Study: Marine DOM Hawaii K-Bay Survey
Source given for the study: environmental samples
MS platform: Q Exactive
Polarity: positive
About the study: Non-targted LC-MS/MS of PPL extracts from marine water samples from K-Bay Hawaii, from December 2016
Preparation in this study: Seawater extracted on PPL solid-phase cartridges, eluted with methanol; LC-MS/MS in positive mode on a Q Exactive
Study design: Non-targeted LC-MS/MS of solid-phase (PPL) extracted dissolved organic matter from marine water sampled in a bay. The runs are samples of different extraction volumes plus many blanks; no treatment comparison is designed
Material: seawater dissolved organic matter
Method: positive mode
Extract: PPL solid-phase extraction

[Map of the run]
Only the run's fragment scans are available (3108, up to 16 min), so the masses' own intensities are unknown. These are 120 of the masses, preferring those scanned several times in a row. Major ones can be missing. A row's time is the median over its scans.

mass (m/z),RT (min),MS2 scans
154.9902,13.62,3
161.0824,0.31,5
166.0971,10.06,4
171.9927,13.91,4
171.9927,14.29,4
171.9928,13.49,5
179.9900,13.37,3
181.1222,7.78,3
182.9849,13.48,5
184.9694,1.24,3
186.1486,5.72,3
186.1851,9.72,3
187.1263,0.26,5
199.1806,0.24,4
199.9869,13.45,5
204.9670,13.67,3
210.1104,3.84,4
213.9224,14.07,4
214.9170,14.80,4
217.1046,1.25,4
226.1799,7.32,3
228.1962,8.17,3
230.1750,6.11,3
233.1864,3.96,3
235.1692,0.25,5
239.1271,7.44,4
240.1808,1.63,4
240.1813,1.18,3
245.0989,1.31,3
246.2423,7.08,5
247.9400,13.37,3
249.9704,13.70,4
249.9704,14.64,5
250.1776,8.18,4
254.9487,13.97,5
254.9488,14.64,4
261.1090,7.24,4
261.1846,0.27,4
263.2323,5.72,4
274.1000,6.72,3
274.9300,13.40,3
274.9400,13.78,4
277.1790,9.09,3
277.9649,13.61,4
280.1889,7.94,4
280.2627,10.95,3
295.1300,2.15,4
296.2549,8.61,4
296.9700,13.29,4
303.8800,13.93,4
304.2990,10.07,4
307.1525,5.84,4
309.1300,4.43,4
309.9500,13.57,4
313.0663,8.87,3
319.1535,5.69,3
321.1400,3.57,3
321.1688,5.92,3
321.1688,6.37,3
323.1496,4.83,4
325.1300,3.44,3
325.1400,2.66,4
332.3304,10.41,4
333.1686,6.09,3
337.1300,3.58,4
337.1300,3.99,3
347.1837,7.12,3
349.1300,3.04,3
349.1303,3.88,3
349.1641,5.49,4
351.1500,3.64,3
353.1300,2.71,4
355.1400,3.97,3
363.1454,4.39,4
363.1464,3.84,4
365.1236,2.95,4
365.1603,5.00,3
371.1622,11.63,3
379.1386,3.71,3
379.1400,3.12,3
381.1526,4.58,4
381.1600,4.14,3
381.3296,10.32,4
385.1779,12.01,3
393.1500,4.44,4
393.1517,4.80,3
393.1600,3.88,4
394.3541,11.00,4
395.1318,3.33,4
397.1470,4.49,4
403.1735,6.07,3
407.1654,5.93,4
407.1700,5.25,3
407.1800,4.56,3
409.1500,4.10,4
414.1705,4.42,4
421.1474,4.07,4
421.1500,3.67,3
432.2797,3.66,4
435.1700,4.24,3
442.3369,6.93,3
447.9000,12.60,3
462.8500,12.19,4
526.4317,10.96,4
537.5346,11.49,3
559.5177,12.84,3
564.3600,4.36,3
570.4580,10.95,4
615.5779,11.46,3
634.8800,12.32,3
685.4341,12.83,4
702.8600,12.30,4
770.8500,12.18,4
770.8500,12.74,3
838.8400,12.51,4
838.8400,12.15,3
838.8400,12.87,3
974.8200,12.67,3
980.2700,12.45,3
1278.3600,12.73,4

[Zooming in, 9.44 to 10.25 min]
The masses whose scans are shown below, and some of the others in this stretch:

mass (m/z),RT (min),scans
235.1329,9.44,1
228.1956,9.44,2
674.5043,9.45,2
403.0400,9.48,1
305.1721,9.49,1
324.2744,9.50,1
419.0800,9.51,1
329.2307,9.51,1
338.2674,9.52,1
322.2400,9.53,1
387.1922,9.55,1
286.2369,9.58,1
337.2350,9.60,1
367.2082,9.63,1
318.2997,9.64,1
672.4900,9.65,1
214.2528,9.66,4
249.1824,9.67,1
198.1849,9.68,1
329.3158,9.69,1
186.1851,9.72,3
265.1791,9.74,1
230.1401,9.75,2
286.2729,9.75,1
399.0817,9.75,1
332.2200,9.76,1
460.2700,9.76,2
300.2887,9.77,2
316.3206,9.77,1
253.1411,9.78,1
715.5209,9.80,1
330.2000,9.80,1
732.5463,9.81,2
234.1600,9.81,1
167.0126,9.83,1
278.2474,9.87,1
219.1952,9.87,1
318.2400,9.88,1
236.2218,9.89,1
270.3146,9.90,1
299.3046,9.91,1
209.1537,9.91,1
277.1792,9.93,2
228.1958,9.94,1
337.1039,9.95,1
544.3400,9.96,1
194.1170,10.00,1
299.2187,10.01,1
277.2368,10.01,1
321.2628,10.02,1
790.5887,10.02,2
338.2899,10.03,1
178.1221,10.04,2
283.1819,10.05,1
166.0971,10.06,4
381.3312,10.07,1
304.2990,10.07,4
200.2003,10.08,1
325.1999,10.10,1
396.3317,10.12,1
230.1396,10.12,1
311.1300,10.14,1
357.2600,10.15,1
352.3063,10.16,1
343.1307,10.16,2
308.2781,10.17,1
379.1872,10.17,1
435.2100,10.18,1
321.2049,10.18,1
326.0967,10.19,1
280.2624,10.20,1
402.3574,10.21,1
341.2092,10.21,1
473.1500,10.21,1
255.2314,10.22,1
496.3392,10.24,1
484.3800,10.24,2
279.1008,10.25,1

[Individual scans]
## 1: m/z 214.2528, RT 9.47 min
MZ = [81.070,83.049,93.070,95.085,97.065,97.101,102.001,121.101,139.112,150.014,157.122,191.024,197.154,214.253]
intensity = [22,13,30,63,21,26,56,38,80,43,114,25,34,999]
Tentative composition C14H32N+. This scan alone may not settle the call.

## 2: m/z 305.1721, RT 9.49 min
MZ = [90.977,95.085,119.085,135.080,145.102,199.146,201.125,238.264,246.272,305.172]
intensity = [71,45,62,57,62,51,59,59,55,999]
Tentative composition C16H26NaO4+.

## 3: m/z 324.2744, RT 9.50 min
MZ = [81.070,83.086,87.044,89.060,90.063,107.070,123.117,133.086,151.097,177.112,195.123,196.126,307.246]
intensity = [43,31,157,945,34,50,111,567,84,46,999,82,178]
Likely CCCCCCCCOCCOCCOCCOCCO (C16H34O5, [M+NH4]+). Likely class: Organooxygen compounds.
Candidates for C16H34O5 [M+NH4]+, with the chance of each:
CCCCCCCCOCCOCCOCCOCCO, p=0.71
none of these, p=0.29

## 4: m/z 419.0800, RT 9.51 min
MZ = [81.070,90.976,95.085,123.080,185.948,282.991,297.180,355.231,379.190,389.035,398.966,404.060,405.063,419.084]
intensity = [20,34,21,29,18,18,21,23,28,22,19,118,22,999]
Low-mass fragments fit 95.085 C7H11+, 81.070 C6H9+. Ranked ion formulas (unconfirmed): C20H21O6P2+, score 0.16. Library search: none.

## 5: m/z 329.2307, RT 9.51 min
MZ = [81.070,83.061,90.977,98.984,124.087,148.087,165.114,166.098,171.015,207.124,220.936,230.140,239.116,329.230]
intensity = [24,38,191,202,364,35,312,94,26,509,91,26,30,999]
Elutes with scan 3, and the two masses fit one molecule, C16H34O5, as [M+NH4]+ there and [M+Na]+ here. So this ion is probably C16H34NaO5+.

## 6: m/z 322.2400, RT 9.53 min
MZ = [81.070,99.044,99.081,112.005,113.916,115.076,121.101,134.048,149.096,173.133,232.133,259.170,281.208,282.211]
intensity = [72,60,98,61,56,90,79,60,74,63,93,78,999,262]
Low-mass fragments fit 173.133 C13H17+, 121.101 C9H13+, 81.070 C6H9+. Formula: undetermined. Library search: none.

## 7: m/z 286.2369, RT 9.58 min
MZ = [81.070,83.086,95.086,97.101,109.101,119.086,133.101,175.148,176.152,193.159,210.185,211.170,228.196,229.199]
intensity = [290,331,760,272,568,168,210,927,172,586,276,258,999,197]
Ion formula C16H32NO3+; adduct and structure open.

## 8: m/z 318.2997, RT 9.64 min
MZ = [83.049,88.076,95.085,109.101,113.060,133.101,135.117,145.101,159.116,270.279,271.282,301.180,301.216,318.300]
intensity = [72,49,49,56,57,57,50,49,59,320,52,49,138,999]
Ion formula C18H40NO3+; adduct and structure open.

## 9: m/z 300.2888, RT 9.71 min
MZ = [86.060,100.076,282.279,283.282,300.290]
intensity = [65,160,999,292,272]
C18H37NO2, [M+H]+: SPB 18:1;O2 or an isomer (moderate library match). (sphingoid base)

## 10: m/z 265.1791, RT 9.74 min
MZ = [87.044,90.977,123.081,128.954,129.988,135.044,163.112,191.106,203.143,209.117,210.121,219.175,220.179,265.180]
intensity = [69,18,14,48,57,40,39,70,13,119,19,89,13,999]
Likely formula C16H24O3 ([M+H]+, ion C16H25O3+).
Candidates for C16H24O3 [M+H]+, with the chance of each:
2-(3,5-ditert-butyl-4-hydroxyphenyl)acetic acid, CC(C)(C)c1cc(CC(=O)O)cc(C(C)(C)C)c1O, p=0.10
none of these, p=0.90

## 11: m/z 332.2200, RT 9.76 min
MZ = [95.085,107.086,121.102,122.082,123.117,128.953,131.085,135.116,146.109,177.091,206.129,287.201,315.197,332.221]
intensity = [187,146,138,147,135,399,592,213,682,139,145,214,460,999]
A weak lead: FA 18:3;O2 amide, C18H31NO3, [M+Na]+. Another ion of the same compound would help confirm this.

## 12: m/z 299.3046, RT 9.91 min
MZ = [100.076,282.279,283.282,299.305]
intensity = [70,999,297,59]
Neutral losses: NH3 to 282.279. Tentatively N-(2-aminoethyl)hexadecanamide, CCCCCCCCCCCCCCCC(=O)NCCN or a related isomer (C18H38N2O, [M+H]+).

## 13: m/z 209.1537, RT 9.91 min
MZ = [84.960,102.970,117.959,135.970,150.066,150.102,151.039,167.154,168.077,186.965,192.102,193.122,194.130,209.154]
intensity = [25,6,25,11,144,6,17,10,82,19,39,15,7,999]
Ion formula C13H21O2+; adduct and structure open. This scan alone may not settle the call.

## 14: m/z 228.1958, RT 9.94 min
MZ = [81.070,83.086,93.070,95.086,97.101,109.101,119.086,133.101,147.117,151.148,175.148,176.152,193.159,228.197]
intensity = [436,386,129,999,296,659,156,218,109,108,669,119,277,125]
Ion formula C13H26NO2+; adduct and structure open. Likely class: Fatty Acyls.

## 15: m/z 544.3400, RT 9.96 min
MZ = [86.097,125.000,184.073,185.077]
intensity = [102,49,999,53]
A weak lead: LPC 20:4, C28H50NO7P, [M+H]+.

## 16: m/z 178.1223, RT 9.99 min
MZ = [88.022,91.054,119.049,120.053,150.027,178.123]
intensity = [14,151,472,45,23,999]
Ion formula C11H16NO+; adduct and structure open.

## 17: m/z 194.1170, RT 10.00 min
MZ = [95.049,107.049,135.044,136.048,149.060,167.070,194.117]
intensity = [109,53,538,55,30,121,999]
Ion formula C11H16NO2+; adduct and structure open.

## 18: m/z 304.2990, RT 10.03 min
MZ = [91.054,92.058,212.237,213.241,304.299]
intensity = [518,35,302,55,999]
[M]+ of C21H38N: Benzododecinium, CCCCCCCCCCCC[N+](C)(C)Cc1ccccc1, or an isomer much like it.
Candidates for C21H38N [M]+, with the chance of each:
Benzododecinium, CCCCCCCCCCCC[N+](C)(C)Cc1ccccc1, p=0.48
none of these, p=0.52

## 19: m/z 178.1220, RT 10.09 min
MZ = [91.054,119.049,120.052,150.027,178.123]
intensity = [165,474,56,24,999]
Ion formula C11H16NO+; adduct and structure open.

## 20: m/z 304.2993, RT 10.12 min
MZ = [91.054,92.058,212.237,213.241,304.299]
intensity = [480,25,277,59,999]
[M]+ of C21H38N: Benzododecinium, CCCCCCCCCCCC[N+](C)(C)Cc1ccccc1, or an isomer much like it. Likely class: Benzene and substituted derivatives.

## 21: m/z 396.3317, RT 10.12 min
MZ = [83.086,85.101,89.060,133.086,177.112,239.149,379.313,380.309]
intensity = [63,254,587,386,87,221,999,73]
Likely formula C20H42O6 ([M+NH4]+, ion C20H46NO6+). Likely class: Organooxygen compounds.
Candidates for C20H42O6 [M+NH4]+, with the chance of each:
2-[2-[2-[2-(2-decoxyethoxy)ethoxy]ethoxy]ethoxy]ethanol, CCCCCCCCCCOCCOCCOCCOCCOCCO, p=0.45
CCCCCCC(C)CCOCCOCCOCCOCCOCCO, p=0.07
CCC(C)CCCCCCOCCOCCOCCOCCOCCO, p=0.06
CC(C)CCCC(C)CCOCCOCCOCCOCCOCCO, p=0.05
CC(C)CCCCCCCOCCOCCOCCOCCOCCO, p=0.03
none of these, p=0.34

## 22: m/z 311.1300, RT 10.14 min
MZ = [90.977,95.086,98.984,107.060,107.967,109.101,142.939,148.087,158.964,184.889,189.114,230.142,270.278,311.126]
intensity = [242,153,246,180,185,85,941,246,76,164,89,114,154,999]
Low-mass fragments fit 109.101 C8H13+, 107.060 C6H7N2+, 95.086 C7H11+. Formula: undetermined. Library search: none.

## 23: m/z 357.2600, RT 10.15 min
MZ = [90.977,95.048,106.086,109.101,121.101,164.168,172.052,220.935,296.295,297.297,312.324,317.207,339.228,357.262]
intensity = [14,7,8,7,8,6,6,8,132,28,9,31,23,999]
Ion formula C18H38NaO5+; adduct and structure open. Another ion of the same compound would help confirm this.

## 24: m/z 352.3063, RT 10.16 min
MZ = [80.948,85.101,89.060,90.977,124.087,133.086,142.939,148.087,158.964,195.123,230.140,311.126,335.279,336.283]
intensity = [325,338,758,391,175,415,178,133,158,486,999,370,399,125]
Neutral losses: NH3 to 335.279. Likely formula C18H38O5 ([M+NH4]+, ion C18H42NO5+). Likely class: Organooxygen compounds.
Candidates for C18H38O5 [M+NH4]+, with the chance of each:
2-[2-[2-(2-decoxyethoxy)ethoxy]ethoxy]ethanol, CCCCCCCCCCOCCOCCOCCOCCO, p=0.12
2-[2-[2-[2-(8-methylnonoxy)ethoxy]ethoxy]ethoxy]ethanol, CC(C)CCCCCCCOCCOCCOCCOCCO, p=0.08
2-[2-[2-[2-(5-methylnonoxy)ethoxy]ethoxy]ethoxy]ethanol, CCCCC(C)CCCCOCCOCCOCCOCCO, p=0.06
none of these, p=0.74

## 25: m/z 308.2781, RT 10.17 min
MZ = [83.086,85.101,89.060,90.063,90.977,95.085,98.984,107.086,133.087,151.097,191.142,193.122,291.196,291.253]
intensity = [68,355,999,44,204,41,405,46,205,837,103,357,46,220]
Neutral losses: NH3 to 291.253. Tentatively 2-[2-(2-decoxyethoxy)ethoxy]ethanol, CCCCCCCCCCOCCOCCOCCO or a related isomer (C16H34O4, [M+NH4]+). Likely class: Organooxygen compounds.

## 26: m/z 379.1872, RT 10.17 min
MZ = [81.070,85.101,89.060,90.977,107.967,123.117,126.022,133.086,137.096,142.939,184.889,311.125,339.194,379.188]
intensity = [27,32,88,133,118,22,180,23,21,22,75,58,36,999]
Neutral losses: C5H8 to 311.125. Low-mass fragments fit 133.086 C6H13O3+, 123.117 C9H15+, 89.060 C4H9O2+, 85.101 C6H13+, 81.070 C6H9+. Possible markers: 89.060 (polyethylene glycol unit). Formula: undetermined. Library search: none.

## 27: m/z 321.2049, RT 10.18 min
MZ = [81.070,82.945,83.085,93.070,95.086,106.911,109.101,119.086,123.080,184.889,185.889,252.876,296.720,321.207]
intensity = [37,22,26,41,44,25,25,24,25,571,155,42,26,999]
Tentative composition C19H29O4+. This scan alone may not settle the call.

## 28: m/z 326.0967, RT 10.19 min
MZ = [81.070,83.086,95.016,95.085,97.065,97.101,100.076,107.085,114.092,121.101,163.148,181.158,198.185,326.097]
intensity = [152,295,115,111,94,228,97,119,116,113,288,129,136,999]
Low-mass fragments fit 114.092 C6H12NO+, 107.085 C8H11+, 97.101 C7H13+, 83.086 C6H11+, 81.070 C6H9+. Formula: undetermined. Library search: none.

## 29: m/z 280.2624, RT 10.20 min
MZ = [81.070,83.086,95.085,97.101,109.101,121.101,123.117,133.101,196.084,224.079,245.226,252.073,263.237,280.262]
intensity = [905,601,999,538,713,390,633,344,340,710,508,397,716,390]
Neutral losses: NH3 to 263.237, H2O + NH3 to 245.226. Likely the lipid FA 18:2 amide (C18H33NO, [M+H]+).

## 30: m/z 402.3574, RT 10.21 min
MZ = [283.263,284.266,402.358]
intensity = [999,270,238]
[M]+ of C23H48NO4; probably 2-hexadecanoyloxyethyl-bis(2-hydroxyethyl)-methylazanium, CCCCCCCCCCCCCCCC(=O)OCC[N+](C)(CCO)CCO or a near isomer.

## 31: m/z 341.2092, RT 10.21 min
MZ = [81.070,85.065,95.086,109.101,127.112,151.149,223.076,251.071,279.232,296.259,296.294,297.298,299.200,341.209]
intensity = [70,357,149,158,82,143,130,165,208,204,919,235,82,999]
Tentative composition C20H30NaO3+. Another ion of the same compound would help confirm this.

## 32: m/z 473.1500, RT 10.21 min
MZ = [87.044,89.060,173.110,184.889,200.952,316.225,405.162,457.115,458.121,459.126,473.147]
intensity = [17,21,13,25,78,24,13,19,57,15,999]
Low-mass fragments fit 89.060 C4H9O2+, 87.044 C4H7O2+. Possible markers: 89.060 (polyethylene glycol unit). Formula: undetermined. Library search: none.

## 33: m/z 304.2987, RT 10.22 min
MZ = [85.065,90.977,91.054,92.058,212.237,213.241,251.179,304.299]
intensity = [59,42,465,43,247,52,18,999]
[M]+ of C21H38N; probably Benzododecinium, CCCCCCCCCCCC[N+](C)(C)Cc1ccccc1 or a near isomer. This scan alone may not settle the call.

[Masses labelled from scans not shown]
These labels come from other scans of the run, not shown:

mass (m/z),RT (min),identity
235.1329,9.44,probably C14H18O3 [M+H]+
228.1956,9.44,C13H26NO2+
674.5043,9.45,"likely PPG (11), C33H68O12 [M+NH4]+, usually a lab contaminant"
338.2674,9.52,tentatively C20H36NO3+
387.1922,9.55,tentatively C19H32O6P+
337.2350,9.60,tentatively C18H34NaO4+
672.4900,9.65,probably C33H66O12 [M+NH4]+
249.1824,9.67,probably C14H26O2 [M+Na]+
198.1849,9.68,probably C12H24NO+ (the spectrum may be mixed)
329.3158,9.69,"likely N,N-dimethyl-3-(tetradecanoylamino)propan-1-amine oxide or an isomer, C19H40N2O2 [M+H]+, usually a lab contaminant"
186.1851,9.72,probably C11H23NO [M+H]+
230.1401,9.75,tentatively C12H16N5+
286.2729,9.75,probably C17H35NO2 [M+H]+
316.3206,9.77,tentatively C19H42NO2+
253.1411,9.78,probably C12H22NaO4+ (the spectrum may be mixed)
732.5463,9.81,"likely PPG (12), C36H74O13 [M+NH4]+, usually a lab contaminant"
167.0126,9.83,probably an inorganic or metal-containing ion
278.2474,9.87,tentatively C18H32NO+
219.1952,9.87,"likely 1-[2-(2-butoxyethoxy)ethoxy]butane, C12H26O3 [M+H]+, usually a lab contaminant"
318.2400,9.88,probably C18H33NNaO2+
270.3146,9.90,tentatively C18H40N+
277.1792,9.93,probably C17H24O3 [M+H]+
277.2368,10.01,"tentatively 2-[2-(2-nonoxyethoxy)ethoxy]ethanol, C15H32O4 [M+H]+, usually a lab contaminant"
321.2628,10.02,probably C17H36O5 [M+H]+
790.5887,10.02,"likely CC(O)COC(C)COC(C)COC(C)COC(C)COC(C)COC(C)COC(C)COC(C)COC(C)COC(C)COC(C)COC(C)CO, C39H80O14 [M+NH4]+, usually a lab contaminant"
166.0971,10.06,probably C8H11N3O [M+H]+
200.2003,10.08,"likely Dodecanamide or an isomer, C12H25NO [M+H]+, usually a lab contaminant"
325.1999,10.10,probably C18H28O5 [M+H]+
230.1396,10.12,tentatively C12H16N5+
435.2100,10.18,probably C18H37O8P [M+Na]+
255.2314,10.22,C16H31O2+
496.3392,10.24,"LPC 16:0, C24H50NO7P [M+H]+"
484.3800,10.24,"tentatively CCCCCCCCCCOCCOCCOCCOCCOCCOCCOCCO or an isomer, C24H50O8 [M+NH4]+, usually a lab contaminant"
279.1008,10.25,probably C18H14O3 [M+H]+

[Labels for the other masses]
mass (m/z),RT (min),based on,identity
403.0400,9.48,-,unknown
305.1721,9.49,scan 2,tentatively C16H26NaO4+
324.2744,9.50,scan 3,"likely CCCCCCCCOCCOCCOCCOCCO, C16H34O5 [M+NH4]+, usually a lab contaminant"
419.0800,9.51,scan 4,unknown
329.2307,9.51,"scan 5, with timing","probably [M+Na]+ of the molecule that gives 324.2744 (likely CCCCCCCCOCCOCCOCCOCCO), usually a lab contaminant"
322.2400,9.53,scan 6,unknown
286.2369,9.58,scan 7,C16H32NO3+
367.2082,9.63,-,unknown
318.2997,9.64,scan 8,C18H40NO3+
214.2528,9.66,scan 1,tentatively C14H32N+
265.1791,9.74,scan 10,probably C16H24O3 [M+H]+
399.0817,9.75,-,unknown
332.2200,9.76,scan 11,"tentatively FA 18:3;O2 amide, C18H31NO3 [M+Na]+"
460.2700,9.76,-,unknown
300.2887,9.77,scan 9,"tentatively SPB 18:1;O2 or an isomer, C18H37NO2 [M+H]+"
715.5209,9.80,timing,"probably [M+H]+ of the molecule that gives 732.5463 (likely PPG (12)), usually a lab contaminant"
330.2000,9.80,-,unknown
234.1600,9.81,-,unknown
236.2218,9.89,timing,"probably [M+NH4]+ of the molecule that gives 219.1952 (likely 1-[2-(2-butoxyethoxy)ethoxy]butane), usually a lab contaminant"
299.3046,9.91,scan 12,"tentatively N-(2-aminoethyl)hexadecanamide or an isomer, C18H38N2O [M+H]+, usually a lab contaminant"
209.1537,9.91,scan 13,probably C13H21O2+
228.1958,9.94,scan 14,C13H26NO2+
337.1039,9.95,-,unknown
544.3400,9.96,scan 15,"tentatively LPC 20:4, C28H50NO7P [M+H]+"
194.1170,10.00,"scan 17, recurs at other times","C11H16NO2+ (perhaps background, or a peak's tail)"
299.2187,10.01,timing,"probably [M+Na]+ of the molecule that gives 277.2368 (tentatively 2-[2-(2-nonoxyethoxy)ethoxy]ethanol), usually a lab contaminant"
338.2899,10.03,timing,probably [M+NH4]+ of the molecule that gives 321.2628 (C17H36O5)
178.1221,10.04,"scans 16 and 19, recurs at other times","C11H16NO+ (perhaps background, or a peak's tail)"
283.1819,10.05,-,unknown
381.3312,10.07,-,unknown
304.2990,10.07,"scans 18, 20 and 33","Benzododecinium or an isomer, C21H38N [M]+, usually a lab contaminant"
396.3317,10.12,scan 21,probably C20H42O6 [M+NH4]+
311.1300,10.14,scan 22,unknown
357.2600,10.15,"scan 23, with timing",probably [M+Na]+ of the molecule that gives 352.3063 (C18H38O5)
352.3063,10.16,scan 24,probably C18H38O5 [M+NH4]+
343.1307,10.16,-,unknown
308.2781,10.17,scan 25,"tentatively 2-[2-(2-decoxyethoxy)ethoxy]ethanol or an isomer, C16H34O4 [M+NH4]+, usually a lab contaminant"
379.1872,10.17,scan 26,unknown
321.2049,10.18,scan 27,tentatively C19H29O4+
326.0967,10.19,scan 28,unknown
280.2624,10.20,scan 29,"likely FA 18:2 amide, C18H33NO [M+H]+"
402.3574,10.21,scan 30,"likely 2-hexadecanoyloxyethyl-bis(2-hydroxyethyl)-methylazanium or an isomer, C23H48NO4 [M]+, usually a lab contaminant"
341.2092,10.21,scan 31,tentatively C20H30NaO3+
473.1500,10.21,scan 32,unknown

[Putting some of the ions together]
- At 9.50 min, 2 masses probably come from one molecule, likely CCCCCCCCOCCOCCOCCOCCO (C16H34O5), usually a lab contaminant: 324.2744 [M+NH4]+ and 329.2307 [M+Na]+.
- At 9.81 min, 2 masses probably come from one molecule, likely PPG (12) (C36H74O13), usually a lab contaminant: 732.5463 [M+NH4]+ and 715.5209 [M+H]+.
- At 9.87 min, 2 masses probably come from one molecule, likely 1-[2-(2-butoxyethoxy)ethoxy]butane (C12H26O3), usually a lab contaminant: 219.1952 [M+H]+ and 236.2218 [M+NH4]+.
- At 10.01 min, 2 masses probably come from one molecule, tentatively 2-[2-(2-nonoxyethoxy)ethoxy]ethanol (C15H32O4), usually a lab contaminant: 277.2368 [M+H]+ and 299.2187 [M+Na]+.
- At 10.02 min, 2 masses probably come from one molecule, C17H36O5: 321.2628 [M+H]+ and 338.2899 [M+NH4]+.
- At 10.16 min, 2 masses probably come from one molecule, C18H38O5: 352.3063 [M+NH4]+ and 357.2600 [M+Na]+.